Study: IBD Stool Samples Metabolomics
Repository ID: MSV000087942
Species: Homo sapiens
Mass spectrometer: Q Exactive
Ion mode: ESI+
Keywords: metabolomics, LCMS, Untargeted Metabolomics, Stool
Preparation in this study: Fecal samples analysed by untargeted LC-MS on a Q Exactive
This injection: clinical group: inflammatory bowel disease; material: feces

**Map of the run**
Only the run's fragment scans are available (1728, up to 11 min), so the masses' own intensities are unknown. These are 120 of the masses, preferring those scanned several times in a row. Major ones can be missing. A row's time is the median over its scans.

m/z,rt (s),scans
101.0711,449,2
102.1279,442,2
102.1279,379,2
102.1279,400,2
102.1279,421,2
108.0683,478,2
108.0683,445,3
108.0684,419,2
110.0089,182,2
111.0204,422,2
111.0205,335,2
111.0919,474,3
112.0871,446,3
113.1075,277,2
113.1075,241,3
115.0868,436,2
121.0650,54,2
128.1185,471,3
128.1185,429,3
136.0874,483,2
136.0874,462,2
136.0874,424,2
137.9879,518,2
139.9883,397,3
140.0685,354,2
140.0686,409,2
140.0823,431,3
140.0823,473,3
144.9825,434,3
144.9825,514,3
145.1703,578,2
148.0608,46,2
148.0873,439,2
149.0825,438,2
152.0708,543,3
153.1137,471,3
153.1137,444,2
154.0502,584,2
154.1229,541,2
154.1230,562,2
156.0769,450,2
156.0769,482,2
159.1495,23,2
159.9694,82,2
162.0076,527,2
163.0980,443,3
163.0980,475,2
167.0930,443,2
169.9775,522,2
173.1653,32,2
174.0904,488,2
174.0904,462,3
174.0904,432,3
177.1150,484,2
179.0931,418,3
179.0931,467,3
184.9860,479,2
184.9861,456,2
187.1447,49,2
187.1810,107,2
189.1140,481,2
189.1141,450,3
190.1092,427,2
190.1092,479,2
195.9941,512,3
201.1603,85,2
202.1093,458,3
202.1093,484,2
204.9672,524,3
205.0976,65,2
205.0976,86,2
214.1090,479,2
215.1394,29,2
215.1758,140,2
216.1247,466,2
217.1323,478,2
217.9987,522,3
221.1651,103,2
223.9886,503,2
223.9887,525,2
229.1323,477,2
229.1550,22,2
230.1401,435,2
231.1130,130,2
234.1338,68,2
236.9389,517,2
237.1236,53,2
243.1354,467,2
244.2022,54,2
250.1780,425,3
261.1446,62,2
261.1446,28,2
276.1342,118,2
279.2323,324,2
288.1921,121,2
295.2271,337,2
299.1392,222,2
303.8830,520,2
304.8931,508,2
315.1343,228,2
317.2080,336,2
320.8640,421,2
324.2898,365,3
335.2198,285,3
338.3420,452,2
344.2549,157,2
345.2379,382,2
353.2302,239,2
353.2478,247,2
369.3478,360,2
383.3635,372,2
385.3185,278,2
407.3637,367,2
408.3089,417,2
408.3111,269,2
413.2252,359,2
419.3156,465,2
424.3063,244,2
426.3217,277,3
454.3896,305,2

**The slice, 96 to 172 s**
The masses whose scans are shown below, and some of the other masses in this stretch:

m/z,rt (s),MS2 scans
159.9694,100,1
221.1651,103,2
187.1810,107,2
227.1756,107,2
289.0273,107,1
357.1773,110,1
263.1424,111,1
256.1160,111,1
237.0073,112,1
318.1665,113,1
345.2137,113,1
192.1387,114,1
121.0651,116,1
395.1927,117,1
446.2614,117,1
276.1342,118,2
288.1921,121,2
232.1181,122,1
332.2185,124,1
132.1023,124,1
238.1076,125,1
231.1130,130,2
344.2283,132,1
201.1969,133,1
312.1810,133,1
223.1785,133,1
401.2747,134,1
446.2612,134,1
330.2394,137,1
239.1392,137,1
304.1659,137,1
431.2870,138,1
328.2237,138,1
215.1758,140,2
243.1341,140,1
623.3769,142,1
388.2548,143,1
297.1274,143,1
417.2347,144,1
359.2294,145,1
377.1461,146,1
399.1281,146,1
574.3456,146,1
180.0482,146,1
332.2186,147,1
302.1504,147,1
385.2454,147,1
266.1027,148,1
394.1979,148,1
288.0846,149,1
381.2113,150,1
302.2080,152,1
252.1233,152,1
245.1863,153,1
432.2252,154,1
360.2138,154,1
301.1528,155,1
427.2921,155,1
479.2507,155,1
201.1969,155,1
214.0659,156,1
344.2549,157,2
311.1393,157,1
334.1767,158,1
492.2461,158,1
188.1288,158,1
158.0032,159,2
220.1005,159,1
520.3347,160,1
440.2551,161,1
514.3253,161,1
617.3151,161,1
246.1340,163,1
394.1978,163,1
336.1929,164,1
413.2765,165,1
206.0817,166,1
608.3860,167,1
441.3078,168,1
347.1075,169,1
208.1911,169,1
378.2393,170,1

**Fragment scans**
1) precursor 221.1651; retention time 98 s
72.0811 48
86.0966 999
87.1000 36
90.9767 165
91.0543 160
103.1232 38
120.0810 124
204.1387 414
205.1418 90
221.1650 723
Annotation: C13H21N2O+; most likely C13H20N2O as [M+H]+. No structure assigned. Class: Benzene and substituted derivatives.
Peak assignments:
- 221.1650 precursor
- 204.1387 C13H18NO+ (loss of NH3)
- 120.0810 C8H10N+
- 91.0543 C7H7+
- 86.0966 C5H12N+
- 72.0811 C4H10N+
Ranked candidates for C13H20N2O [M+H]+:
- N-(5-aminopentyl)-2-phenylacetamide, NCCCCCNC(=O)Cc1ccccc1 (in silico): 0.23
- something else: 0.77

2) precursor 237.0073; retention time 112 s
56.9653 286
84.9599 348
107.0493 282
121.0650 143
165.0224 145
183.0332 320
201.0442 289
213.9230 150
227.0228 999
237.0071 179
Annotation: Likely calcium adduct ion: CaC9H9O5+.

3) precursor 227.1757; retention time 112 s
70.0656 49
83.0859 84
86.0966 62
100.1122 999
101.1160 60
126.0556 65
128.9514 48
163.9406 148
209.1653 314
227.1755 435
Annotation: Ion formula C12H23N2O2+; adduct and structure open.
Peak assignments:
- 227.1755 precursor
- 209.1653 C12H21N2O+ (loss of H2O)
- 126.0556 C6H8NO2+
- 100.1122 C6H14N+
- 86.0966 C5H12N+
- 83.0859 C6H11+
- 70.0656 C4H8N+

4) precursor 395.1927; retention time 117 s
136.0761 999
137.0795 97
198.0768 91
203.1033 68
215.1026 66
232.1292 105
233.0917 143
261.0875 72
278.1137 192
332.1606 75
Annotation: [M+H]+ of C18H26N4O6; probably Tyr-Asn-Val, CC(C)C(NC(=O)C(CC(N)=O)NC(=O)C(N)Cc1ccc(O)cc1)C(=O)O or a near isomer.
Peak assignments:
- 332.1606 C17H22N3O4+ (loss of CH5NO2)
- 278.1137 C13H16N3O4+
- 261.0875 C13H13N2O4+
- 233.0917 C12H13N2O3+
- 232.1292 C9H18N3O4+
- 215.1026 C9H15N2O4+
- 203.1033 C8H15N2O4+
- 198.0768 C9H12NO4+
- 136.0761 C8H10NO+

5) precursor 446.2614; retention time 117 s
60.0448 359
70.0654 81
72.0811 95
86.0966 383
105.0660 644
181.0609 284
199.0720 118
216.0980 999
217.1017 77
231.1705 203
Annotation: C19H36N5O7+; most likely C19H35N5O7 as [M+H]+. No structure assigned.
Peak assignments:
- 231.1705 C11H23N2O3+
- 216.0980 C8H14N3O4+
- 199.0720 C8H11N2O4+
- 181.0609 C8H9N2O3+
- 105.0660 C3H9N2O2+
- 86.0966 C5H12N+
- 72.0811 C4H10N+
- 70.0654 C4H8N+
- 60.0448 C2H6NO+
Ranked candidates for C19H35N5O7 [M+H]+:
- CC(C)CC(NC(=O)C(CCC(N)=O)NC(=O)C(N)CO)C(=O)NC(C(=O)O)C(C)C (in silico): 0.10
- something else: 0.90

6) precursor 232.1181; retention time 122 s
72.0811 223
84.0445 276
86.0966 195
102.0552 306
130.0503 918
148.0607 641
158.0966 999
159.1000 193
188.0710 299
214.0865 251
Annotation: C10H18NO5+; most likely C10H17NO5 as [M+H]+. No structure assigned.
Peak assignments:
- 148.0607 C5H10NO4+ (loss of C5H8O)
- 130.0503 C5H8NO3+
- 102.0552 C4H8NO2+
- 86.0966 C5H12N+
- 84.0445 C4H6NO+
- 72.0811 C4H10N+
Ranked candidates for C10H17NO5 [M+H]+:
- CC(C)CC(=O)NC(CCC(=O)O)C(=O)O: 0.21
- Glu-C5:0, CCCCC(=O)NC(CCC(=O)O)C(=O)O (in silico): 0.05
- something else: 0.74

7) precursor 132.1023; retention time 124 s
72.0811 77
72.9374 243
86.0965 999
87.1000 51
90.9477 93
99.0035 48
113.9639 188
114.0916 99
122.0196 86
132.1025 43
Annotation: C6H14NO2+; most likely C6H13NO2 as [M+H]+. No structure assigned.
Peak assignments:
- 132.1025 precursor
- 114.0916 C6H12NO+ (loss of H2O)
- 86.0965 C5H12N+ (loss of CH2O2)
- 72.0811 C4H10N+ (loss of C2H4O2)
Ranked candidates for C6H13NO2 [M+H]+:
- Leucine, CC(C)CC(N)C(=O)O: 0.29
- Isoleucine, CCC(C)C(N)C(=O)O: 0.12
- Norleucine, CCCCC(N)C(=O)O: 0.05
- something else: 0.54

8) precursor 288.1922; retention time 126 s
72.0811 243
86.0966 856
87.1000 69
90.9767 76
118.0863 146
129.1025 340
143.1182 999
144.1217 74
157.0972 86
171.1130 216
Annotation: C13H26N3O4+; most likely C13H25N3O4 as [M+H]+. No structure assigned.
Peak assignments:
- 171.1130 C8H15N2O2+
- 157.0972 C7H13N2O2+
- 143.1182 C7H15N2O+
- 129.1025 C6H13N2O+
- 118.0863 C5H12NO2+
- 86.0966 C5H12N+
- 72.0811 C4H10N+
Ranked candidates for C13H25N3O4 [M+H]+:
- Gly-Ile-Val, CCC(C)C(NC(=O)CN)C(=O)NC(C(=O)O)C(C)C: 0.23
- Gly-Leu-Val, CC(C)CC(NC(=O)CN)C(=O)NC(C(=O)O)C(C)C: 0.07
- something else: 0.70

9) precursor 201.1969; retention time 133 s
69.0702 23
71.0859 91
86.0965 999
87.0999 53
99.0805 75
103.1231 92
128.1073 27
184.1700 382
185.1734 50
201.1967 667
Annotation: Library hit: CCCCCC(=O)NCCCCCN; C11H24N2O; [M+H]+.
Peak assignments:
- 201.1967 precursor
- 184.1700 C11H22NO+ (loss of NH3)
- 128.1073 C7H14NO+ from *CNC(=O)CCCCC
- 103.1231 C5H15N2+ from *NCCCCCN
- 99.0805 C6H11O+ from *C(=O)CCCCC
- 86.0965 C5H12N+ from *CCCCCN
- 71.0859 C5H11+ from *CCCCC
- 69.0702 C5H9+

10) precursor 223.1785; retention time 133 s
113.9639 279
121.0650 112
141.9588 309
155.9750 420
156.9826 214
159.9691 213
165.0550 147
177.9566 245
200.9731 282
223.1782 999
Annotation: Comes out with scan 9, and the two masses fit one molecule, C11H24N2O, as [M+H]+ there and [M+Na]+ here. That would make the ion C11H24N2NaO+.

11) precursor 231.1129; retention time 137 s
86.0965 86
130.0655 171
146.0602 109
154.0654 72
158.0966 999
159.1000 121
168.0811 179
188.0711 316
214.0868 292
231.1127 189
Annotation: C13H14N2O2, seen as [M+H]+. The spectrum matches Tetrahydroharman-3-carboxylic acid, CC1NC(C(=O)O)Cc2c1[nH]c1ccccc21 (MSI level 2).
Peak assignments:
- 231.1127 precursor
- 214.0868 C13H12NO2+ (loss of NH3)
- 188.0711 C11H10NO2+ (loss of C2H5N)
- 168.0811 C12H10N+ (loss of CH5NO2)
- 158.0966 C11H12N+ (loss of C2H3NO2)
- 154.0654 C11H8N+ (loss of C2H7NO2)
- 146.0602 C9H8NO+ (loss of C4H7NO)
- 130.0655 C9H8N+ indolylmethyl (quinolinium)

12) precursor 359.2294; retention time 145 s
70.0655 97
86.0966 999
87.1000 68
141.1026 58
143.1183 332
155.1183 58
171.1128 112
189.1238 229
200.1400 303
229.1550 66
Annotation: C16H31N4O5+; most likely C16H30N4O5 as [M+H]+. No structure assigned.
Peak assignments:
- 229.1550 C11H21N2O3+
- 200.1400 C9H18N3O2+
- 189.1238 C8H17N2O3+
- 171.1128 C8H15N2O2+
- 155.1183 C8H15N2O+
- 143.1183 C7H15N2O+
- 141.1026 C7H13N2O+
- 86.0966 C5H12N+
- 70.0655 C4H8N+

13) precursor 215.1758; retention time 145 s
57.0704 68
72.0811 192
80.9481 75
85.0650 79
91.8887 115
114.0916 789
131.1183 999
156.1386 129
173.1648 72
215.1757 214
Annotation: C11H23N2O2+; most likely C11H22N2O2 as [M+H]+. No structure assigned.
Peak assignments:
- 215.1757 precursor
- 173.1648 C9H21N2O+ (loss of C2H2O)
- 156.1386 C9H18NO+ (loss of C2H5NO)
- 131.1183 C6H15N2O+ (loss of C5H8O)
- 114.0916 C6H12NO+
- 85.0650 C5H9O+
- 72.0811 C4H10N+
- 57.0704 C4H9+

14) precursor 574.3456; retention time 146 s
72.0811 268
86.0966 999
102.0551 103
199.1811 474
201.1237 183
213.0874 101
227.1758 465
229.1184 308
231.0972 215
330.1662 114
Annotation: C26H48N5O9+; most likely C26H47N5O9 as [M+H]+. No structure assigned.
Peak assignments:
- 330.1662 C14H24N3O6+
- 231.0972 C9H15N2O5+
- 229.1184 C10H17N2O4+
- 227.1758 C12H23N2O2+
- 213.0874 C9H13N2O4+
- 201.1237 C9H17N2O3+
- 199.1811 C11H23N2O+
- 102.0551 C4H8NO2+
- 86.0966 C5H12N+
- 72.0811 C4H10N+

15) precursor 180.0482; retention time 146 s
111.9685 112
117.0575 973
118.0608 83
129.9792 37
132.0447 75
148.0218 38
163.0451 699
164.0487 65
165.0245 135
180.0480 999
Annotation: C9H10NOS+; most likely C9H9NOS as [M+H]+. No structure assigned.
Peak assignments:
- 180.0480 precursor
- 165.0245 C8H7NOS+•
- 163.0451 C9H9NS+•
- 132.0447 C8H6NO+ (loss of CH4S)
- 117.0575 C8H7N+•
Ranked candidates for C9H9NOS [M+H]+:
- 3-methylsulfinyl-1H-indole, CS(=O)c1c[nH]c2ccccc12: 0.20
- something else: 0.80

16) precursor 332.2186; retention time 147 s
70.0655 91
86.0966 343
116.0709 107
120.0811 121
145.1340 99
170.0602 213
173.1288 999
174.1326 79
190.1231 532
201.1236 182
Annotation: C15H30N3O5+; most likely C15H29N3O5 as [M+H]+. No structure assigned.
Peak assignments:
- 201.1236 C9H17N2O3+
- 190.1231 C12H16NO+
- 173.1288 C8H17N2O2+
- 170.0602 C11H8NO+
- 145.1340 C7H17N2O+
- 120.0811 C8H10N+
- 116.0709 C5H10NO2+
- 86.0966 C5H12N+
- 70.0655 C4H8N+
Ranked candidates for C15H29N3O5 [M+H]+:
- Ser-Leu-Leu, CC(C)CC(NC(=O)C(CC(C)C)NC(=O)C(N)CO)C(=O)O: 0.23
- Ser-Ile-Ile, CCC(C)C(NC(=O)C(NC(=O)C(N)CO)C(C)CC)C(=O)O: 0.12
- Thr-Val-Ile, CCC(C)C(NC(=O)C(NC(=O)C(N)C(C)O)C(C)C)C(=O)O: 0.09
- Ser-Ile-Leu, CCC(C)C(NC(=O)C(N)CO)C(=O)NC(CC(C)C)C(=O)O: 0.08
- Ser-Leu-Ile, CCC(C)C(NC(=O)C(CC(C)C)NC(=O)C(N)CO)C(=O)O: 0.05
- something else: 0.43

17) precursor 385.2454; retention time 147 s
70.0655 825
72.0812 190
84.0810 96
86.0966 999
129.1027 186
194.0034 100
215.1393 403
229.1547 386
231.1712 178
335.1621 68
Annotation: C18H33N4O5+; most likely C18H32N4O5 as [M+H]+. No structure assigned.
Peak assignments:
- 231.1712 C11H23N2O3+
- 229.1547 C11H21N2O3+
- 215.1393 C10H19N2O3+
- 129.1027 C6H13N2O+
- 86.0966 C5H12N+
- 84.0810 C5H10N+
- 72.0812 C4H10N+
- 70.0655 C4H8N+
Ranked candidates for C18H32N4O5 [M+H]+:
- CCC(C)C(NC(=O)C(NC(=O)CN)C(C)C)C(=O)N1CCCC1C(=O)O (in silico): 0.07
- CC(C)CC(NC(=O)C(NC(=O)CN)C(C)C)C(=O)N1CCCC1C(=O)O (in silico): 0.04
- something else: 0.89

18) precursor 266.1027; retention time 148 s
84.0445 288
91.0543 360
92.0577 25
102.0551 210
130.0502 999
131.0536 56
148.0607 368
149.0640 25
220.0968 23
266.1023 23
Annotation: Neutral formula C13H15NO5 ([M+H]+); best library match N-Phenylacetylglutamic acid, SMILES O=C(O)CCC(NC(=O)Cc1ccccc1)C(=O)O.
Peak assignments:
- 266.1023 precursor
- 220.0968 C12H14NO3+ (loss of CH2O2)
- 148.0607 C5H10NO4+ from *NC(CCC(=O)O)C(=O)O
- 130.0502 C5H8NO3+
- 102.0551 C4H8NO2+
- 91.0543 C7H7+ benzyl/tropylium
- 84.0445 C4H6NO+

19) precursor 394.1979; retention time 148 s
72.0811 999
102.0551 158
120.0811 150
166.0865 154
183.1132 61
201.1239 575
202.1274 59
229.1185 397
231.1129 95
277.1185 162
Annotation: C19H28N3O6+; most likely C19H27N3O6 as [M+H]+. No structure assigned.
Peak assignments:
- 277.1185 C14H17N2O4+
- 231.1129 C13H15N2O2+
- 229.1185 C10H17N2O4+
- 201.1239 C9H17N2O3+
- 183.1132 C9H15N2O2+
- 166.0865 C9H12NO2+
- 120.0811 C8H10N+
- 102.0551 C4H8NO2+
- 72.0811 C4H10N+
Ranked candidates for C19H27N3O6 [M+H]+:
- Glu-Val-Phe, CC(C)C(NC(=O)C(N)CCC(=O)O)C(=O)NC(Cc1ccccc1)C(=O)O: 0.15
- Val-Glu-Phe, CC(C)C(N)C(=O)NC(CCC(=O)O)C(=O)NC(Cc1ccccc1)C(=O)O: 0.07
- CC(C)C(NC(=O)CCC(N)C(=O)O)C(=O)NC(Cc1ccccc1)C(=O)O (in silico): 0.07
- something else: 0.71

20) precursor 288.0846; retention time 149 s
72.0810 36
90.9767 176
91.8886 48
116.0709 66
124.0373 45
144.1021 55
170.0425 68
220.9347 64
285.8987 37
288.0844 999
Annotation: Comes out with scan 18, and together they fit one molecule, C13H15NO5, as [M+H]+ there and [M+Na]+ here. The ion is then C13H15NNaO5+.

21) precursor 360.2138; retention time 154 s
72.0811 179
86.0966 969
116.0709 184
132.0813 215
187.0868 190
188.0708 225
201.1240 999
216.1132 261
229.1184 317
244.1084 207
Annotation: C16H30N3O6+; most likely C16H29N3O6 as [M+H]+. No structure assigned.
Peak assignments:
- 244.1084 C13H14N3O2+
- 229.1184 C10H17N2O4+
- 201.1240 C9H17N2O3+
- 188.0708 C11H10NO2+
- 187.0868 C11H11N2O+
- 132.0813 C9H10N+
- 116.0709 C5H10NO2+
- 86.0966 C5H12N+
- 72.0811 C4H10N+

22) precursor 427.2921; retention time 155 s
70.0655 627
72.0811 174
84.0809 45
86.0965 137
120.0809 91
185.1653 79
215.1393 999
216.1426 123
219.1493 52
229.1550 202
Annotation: C21H39N4O5+; most likely C21H38N4O5 as [M+H]+. No structure assigned. Class: Polypeptides.
Peak assignments:
- 229.1550 C11H21N2O3+
- 219.1493 C13H19N2O+
- 215.1393 C10H19N2O3+
- 185.1653 C10H21N2O+
- 120.0809 C8H10N+
- 86.0965 C5H12N+
- 84.0809 C5H10N+
- 72.0811 C4H10N+
- 70.0655 C4H8N+
Ranked candidates for C21H38N4O5 [M+H]+:
- CC(C)CC(NC(=O)C(N)C(C)C)C(=O)N1CCCC1C(=O)NC(C(=O)O)C(C)C: 0.15
- CCC(C)C(NC(=O)C(N)C(C)C)C(=O)N1CCCC1C(=O)NC(C(=O)O)C(C)C (in silico): 0.07
- something else: 0.78

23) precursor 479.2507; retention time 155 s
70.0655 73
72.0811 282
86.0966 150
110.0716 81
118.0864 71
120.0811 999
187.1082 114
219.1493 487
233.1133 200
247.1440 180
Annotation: C23H35N4O7+; most likely C23H34N4O7 as [M+H]+. No structure assigned.
Peak assignments:
- 247.1440 C14H19N2O2+
- 233.1133 C9H17N2O5+
- 219.1493 C13H19N2O+
- 187.1082 C8H15N2O3+
- 120.0811 C8H10N+
- 118.0864 C5H12NO2+
- 110.0716 C5H8N3+
- 86.0966 C5H12N+
- 72.0811 C4H10N+
- 70.0655 C4H8N+
Ranked candidates for C23H34N4O7 [M+H]+:
- CC(C)C(NC(=O)C(CC(=O)O)NC(=O)C(NC(=O)C(N)Cc1ccccc1)C(C)C)C(=O)O (in silico): 0.21
- something else: 0.79

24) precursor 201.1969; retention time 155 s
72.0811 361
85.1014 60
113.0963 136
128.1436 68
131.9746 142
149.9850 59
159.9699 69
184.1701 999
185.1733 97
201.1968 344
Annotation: Best ion formula, uncertain: C11H25N2O+. This spectrum alone may not be enough to confirm it.
Peak assignments:
- 201.1968 precursor
- 184.1701 C11H22NO+ (loss of NH3)
- 128.1436 C8H18N+ (loss of C3H7NO)
- 113.0963 C7H13O+ (loss of C4H12N2)
- 85.1014 C6H13+
- 72.0811 C4H10N+
Ranked candidates for C11H24N2O [M+H]+:
- N-(5-aminopentyl)-4-methylpentanamide, CC(C)CCC(=O)NCCCCCN (in silico): 0.09
- N-(5-aminopentyl)hexanamide, CCCCCC(=O)NCCCCCN (in silico): 0.03
- something else: 0.88

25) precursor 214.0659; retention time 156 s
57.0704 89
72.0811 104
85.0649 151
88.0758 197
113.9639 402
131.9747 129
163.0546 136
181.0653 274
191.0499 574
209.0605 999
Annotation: Likely calcium adduct ion: CaC10H12N3+.

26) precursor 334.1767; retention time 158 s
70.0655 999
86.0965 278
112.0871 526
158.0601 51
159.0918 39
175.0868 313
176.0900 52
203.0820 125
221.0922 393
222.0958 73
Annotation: Best ion formula, uncertain: C17H24N3O4+.
Peak assignments:
- 221.0922 C11H13N2O3+
- 203.0820 C11H11N2O2+
- 175.0868 C10H11N2O+
- 158.0601 C10H8NO+
- 112.0871 C5H10N3+
- 86.0965 C5H12N+
- 70.0655 C4H8N+

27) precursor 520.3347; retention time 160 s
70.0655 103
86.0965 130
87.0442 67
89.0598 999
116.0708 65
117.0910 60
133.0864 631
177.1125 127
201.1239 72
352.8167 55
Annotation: Ion formula C22H50NO12+; adduct and structure open.
Peak assignments:
- 177.1125 C8H17O4+
- 133.0864 C6H13O3+
- 117.0910 C6H13O2+
- 89.0598 C4H9O2+
- 87.0442 C4H7O2+

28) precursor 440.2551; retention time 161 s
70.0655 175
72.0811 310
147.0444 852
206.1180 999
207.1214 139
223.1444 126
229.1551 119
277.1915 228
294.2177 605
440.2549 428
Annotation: Level 3: related to the [M+H]+ ion of Dicoumaroyl Spermidine, O=C(C=Cc1ccc(O)cc1)NCCCCNCCCNC(=O)C=Cc1ccc(O)cc1, with +H2 (+2.0157 Da). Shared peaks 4, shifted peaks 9. So [M+H]+ of C25H33N3O4. The formula is firmer than the structure.
Peak assignments:
- 440.2549 precursor
- 294.2177 C16H28N3O2+
- 277.1915 C16H25N2O2+
- 223.1444 C12H19N2O2+
- 206.1180 C12H16NO2+
- 147.0444 C9H7O2+
- 72.0811 C4H10N+

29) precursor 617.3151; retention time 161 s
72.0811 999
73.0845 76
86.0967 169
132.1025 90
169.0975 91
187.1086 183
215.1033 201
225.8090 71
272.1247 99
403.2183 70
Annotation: By mass alone: 169.0975 C8H13N2O2+, 132.1025 C6H14NO2+, 86.0967 C5H12N+, 72.0811 C4H10N+. Candidate ion formulas, none certain: C26H45N6O11+ 0.09.

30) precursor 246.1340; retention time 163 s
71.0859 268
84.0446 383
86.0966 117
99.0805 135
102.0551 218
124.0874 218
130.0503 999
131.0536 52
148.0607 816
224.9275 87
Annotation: [M+H]+ of C11H19NO5; best candidate, uncertain: Glu-C6:0, CCCCCC(=O)NC(CCC(=O)O)C(=O)O.
Peak assignments:
- 148.0607 C5H10NO4+ (loss of C6H10O)
- 130.0503 C5H8NO3+
- 102.0551 C4H8NO2+
- 99.0805 C6H11O+
- 86.0966 C5H12N+
- 84.0446 C4H6NO+
- 71.0859 C5H11+
Ranked candidates for C11H19NO5 [M+H]+:
- Glu-C6:0, CCCCCC(=O)NC(CCC(=O)O)C(=O)O: 0.50
- 2-(3-methylpentanoylamino)pentanedioic acid, CCC(C)CC(=O)NC(CCC(=O)O)C(=O)O: 0.04
- something else: 0.46

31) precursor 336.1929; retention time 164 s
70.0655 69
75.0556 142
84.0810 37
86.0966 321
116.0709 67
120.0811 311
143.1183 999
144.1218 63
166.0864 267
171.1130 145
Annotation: C17H26N3O4+; most likely C17H25N3O4 as [M+H]+. No structure assigned.
Peak assignments:
- 171.1130 C8H15N2O2+
- 166.0864 C9H12NO2+
- 143.1183 C7H15N2O+
- 120.0811 C8H10N+
- 116.0709 C5H10NO2+
- 86.0966 C5H12N+
- 75.0556 C2H7N2O+
- 70.0655 C4H8N+
Ranked candidates for C17H25N3O4 [M+H]+:
- Gly-Leu-Phe, CC(C)CC(NC(=O)CN)C(=O)NC(Cc1ccccc1)C(=O)O: 0.20
- Leu-Gly-Phe, CC(C)CC(N)C(=O)NCC(=O)NC(Cc1ccccc1)C(=O)O: 0.05
- Val-Ala-Phe, CC(NC(=O)C(N)C(C)C)C(=O)NC(Cc1ccccc1)C(=O)O: 0.04
- something else: 0.71

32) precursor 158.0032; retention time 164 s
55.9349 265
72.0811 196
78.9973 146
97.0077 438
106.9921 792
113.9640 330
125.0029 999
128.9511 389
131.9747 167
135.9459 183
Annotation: No annotation.

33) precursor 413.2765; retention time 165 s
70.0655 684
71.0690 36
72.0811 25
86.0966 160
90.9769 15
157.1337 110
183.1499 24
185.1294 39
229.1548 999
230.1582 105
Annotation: C20H37N4O5+; most likely C20H36N4O5 as [M+H]+. No structure assigned.
Peak assignments:
- 229.1548 C11H21N2O3+
- 157.1337 C8H17N2O+
- 86.0966 C5H12N+
- 70.0655 C4H8N+

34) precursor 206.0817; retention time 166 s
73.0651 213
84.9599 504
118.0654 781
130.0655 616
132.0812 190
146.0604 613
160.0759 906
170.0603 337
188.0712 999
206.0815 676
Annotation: C11H11NO3, [M+H]+: Indolelactic acid or an isomer (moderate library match). c12ccccc1c(CC(O)C(=O)O)c[nH]2.
Peak assignments:
- 206.0815 precursor
- 188.0712 C11H10NO2+ (loss of H2O)
- 170.0603 C11H8NO+ (loss of 2 H2O)
- 160.0759 C10H10NO+ (loss of CH2O2)
- 146.0604 C9H8NO+ (loss of C2H4O2)
- 132.0812 C9H10N+ (loss of C2H2O3)
- 130.0655 C9H8N+ (loss of C2H4O3)
- 118.0654 C8H8N+ (loss of C3H4O3)

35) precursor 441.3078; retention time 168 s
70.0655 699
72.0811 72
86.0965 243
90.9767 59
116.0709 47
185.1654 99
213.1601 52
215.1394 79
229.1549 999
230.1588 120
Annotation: C22H41N4O5+; most likely C22H40N4O5 as [M+H]+. No structure assigned.
Peak assignments:
- 229.1549 C11H21N2O3+
- 215.1394 C10H19N2O3+
- 213.1601 C11H21N2O2+
- 185.1654 C10H21N2O+
- 116.0709 C5H10NO2+
- 86.0965 C5H12N+
- 72.0811 C4H10N+
- 70.0655 C4H8N+

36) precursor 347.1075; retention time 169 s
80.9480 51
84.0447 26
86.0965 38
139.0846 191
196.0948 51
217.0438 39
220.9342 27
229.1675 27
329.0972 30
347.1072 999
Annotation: Losses from the precursor: H2O to 329.0972. By mass alone: 86.0965 C5H12N+, 84.0447 C4H6NO+. Candidate ion formulas, none certain: C12H24N2NaO4S2+ 0.11.

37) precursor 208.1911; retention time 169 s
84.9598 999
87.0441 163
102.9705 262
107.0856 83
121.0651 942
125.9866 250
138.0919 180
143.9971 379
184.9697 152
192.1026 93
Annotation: Best ion formula, uncertain: C10H26NO3+. This ion alone may not settle the call. Much of the strong signal is not assigned to this ion.

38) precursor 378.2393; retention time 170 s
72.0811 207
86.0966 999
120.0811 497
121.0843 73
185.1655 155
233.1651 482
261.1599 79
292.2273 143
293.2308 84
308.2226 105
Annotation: C20H32N3O4+; most likely C20H31N3O4 as [M+H]+. No structure assigned.
Peak assignments:
- 308.2226 C18H30NO3+ (loss of C2H2N2O)
- 292.2273 C18H30NO2+ (loss of C2H2N2O2)
- 261.1599 C15H21N2O2+
- 233.1651 C14H21N2O+
- 185.1655 C10H21N2O+
- 120.0811 C8H10N+
- 86.0966 C5H12N+
- 72.0811 C4H10N+
Ranked candidates for C20H31N3O4 [M+H]+:
- Ile-Phe-Val, CCC(C)C(N)C(=O)NC(Cc1ccccc1)C(=O)NC(C(=O)O)C(C)C: 0.23
- Leu-Phe-Val, CC(C)CC(N)C(=O)NC(Cc1ccccc1)C(=O)NC(C(=O)O)C(C)C: 0.05
- Leu-Val-Phe, CC(C)CC(N)C(=O)NC(C(=O)NC(Cc1ccccc1)C(=O)O)C(C)C: 0.04
- something else: 0.68

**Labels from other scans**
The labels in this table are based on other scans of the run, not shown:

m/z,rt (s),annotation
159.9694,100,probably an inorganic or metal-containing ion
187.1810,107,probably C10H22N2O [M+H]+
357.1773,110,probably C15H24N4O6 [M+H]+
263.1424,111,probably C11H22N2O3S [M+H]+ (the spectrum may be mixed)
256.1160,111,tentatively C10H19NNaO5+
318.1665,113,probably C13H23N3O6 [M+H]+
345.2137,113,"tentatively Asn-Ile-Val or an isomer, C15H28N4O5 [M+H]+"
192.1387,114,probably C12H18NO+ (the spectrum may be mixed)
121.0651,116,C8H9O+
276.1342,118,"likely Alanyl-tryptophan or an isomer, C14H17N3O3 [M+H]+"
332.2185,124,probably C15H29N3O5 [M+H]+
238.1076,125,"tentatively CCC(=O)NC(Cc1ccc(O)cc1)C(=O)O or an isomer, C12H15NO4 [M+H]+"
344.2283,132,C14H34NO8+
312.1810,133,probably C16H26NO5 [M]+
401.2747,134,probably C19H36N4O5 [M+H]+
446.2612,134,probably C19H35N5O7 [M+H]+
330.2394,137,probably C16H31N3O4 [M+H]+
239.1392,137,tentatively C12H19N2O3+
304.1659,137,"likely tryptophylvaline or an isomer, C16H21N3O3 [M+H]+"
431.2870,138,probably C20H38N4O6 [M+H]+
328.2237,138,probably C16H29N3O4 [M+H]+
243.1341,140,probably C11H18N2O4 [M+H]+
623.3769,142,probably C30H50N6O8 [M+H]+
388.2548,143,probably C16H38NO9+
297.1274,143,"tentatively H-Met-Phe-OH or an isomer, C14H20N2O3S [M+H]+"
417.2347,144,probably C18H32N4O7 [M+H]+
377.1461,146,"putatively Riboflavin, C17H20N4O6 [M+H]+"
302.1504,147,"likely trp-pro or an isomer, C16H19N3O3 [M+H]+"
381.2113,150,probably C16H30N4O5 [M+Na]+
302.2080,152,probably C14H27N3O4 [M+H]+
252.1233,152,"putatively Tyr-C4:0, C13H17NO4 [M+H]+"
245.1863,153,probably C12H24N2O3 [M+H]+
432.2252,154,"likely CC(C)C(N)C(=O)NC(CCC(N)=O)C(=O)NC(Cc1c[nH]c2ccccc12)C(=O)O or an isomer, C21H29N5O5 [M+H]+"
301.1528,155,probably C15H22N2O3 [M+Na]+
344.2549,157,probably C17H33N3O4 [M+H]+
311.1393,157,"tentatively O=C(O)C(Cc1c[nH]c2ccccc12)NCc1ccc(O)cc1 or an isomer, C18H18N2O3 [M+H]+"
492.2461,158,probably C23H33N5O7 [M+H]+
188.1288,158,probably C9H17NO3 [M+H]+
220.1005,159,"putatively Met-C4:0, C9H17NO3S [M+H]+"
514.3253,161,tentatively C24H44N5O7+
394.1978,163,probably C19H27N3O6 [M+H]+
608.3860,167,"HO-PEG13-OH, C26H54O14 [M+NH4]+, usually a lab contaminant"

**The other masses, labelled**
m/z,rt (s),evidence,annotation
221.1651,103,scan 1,probably C13H20N2O [M+H]+
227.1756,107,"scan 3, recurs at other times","C12H23N2O2+ (perhaps background, or a peak's tail)"
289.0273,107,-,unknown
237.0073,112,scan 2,probably a calcium adduct ion
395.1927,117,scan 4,"likely Tyr-Asn-Val or an isomer, C18H26N4O6 [M+H]+"
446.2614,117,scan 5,probably C19H35N5O7 [M+H]+
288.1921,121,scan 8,probably C13H25N3O4 [M+H]+
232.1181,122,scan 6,probably C10H17NO5 [M+H]+
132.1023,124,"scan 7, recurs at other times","probably C6H13NO2 [M+H]+ (perhaps background, or a peak's tail)"
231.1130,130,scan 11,"putatively Tetrahydroharman-3-carboxylic acid, C13H14N2O2 [M+H]+"
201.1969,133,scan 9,"putatively CCCCCC(=O)NCCCCCN, C11H24N2O [M+H]+"
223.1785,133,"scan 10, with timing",probably [M+Na]+ of the molecule that gives 201.1969 (putatively CCCCCC(=O)NCCCCCN)
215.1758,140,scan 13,probably C11H22N2O2 [M+H]+
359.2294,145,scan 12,probably C16H30N4O5 [M+H]+
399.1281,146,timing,probably [M+Na]+ of the molecule that gives 377.1461 (putatively Riboflavin)
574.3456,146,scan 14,probably C26H47N5O9 [M+H]+
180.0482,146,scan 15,probably C9H9NOS [M+H]+
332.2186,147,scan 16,probably C15H29N3O5 [M+H]+
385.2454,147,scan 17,probably C18H32N4O5 [M+H]+
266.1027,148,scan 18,"putatively N-Phenylacetylglutamic acid, C13H15NO5 [M+H]+"
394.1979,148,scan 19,probably C19H27N3O6 [M+H]+
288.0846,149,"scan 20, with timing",probably [M+Na]+ of the molecule that gives 266.1027 (putatively N-Phenylacetylglutamic acid)
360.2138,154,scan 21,probably C16H29N3O6 [M+H]+
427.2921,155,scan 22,probably C21H38N4O5 [M+H]+
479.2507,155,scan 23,probably C23H34N4O7 [M+H]+
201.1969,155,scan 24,tentatively C11H25N2O+
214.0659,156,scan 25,probably a calcium adduct ion
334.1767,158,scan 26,tentatively C17H24N3O4+
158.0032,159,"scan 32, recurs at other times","unknown (perhaps background, or a peak's tail)"
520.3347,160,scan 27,C22H50NO12+
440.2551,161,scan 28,probably C25H33N3O4 [M+H]+
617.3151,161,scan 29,unknown
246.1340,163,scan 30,"tentatively Glu-C6:0, C11H19NO5 [M+H]+"
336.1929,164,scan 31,probably C17H25N3O4 [M+H]+
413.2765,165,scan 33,probably C20H36N4O5 [M+H]+
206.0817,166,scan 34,"tentatively Indolelactic acid or an isomer, C11H11NO3 [M+H]+"
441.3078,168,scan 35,probably C22H40N4O5 [M+H]+
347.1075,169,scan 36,unknown
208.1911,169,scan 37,tentatively C10H26NO3+ (the spectrum may be mixed)
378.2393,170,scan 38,probably C20H31N3O4 [M+H]+

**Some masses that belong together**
- At 133 s, 2 masses probably come from one molecule, putatively CCCCCC(=O)NCCCCCN (C11H24N2O): 201.1969 [M+H]+ and 223.1785 [M+Na]+.
- At 146 s, 2 masses probably come from one molecule, putatively Riboflavin (C17H20N4O6): 377.1461 [M+H]+ and 399.1281 [M+Na]+.
- At 148 s, 2 masses probably come from one molecule, putatively N-Phenylacetylglutamic acid (C13H15NO5): 266.1027 [M+H]+ and 288.0846 [M+Na]+.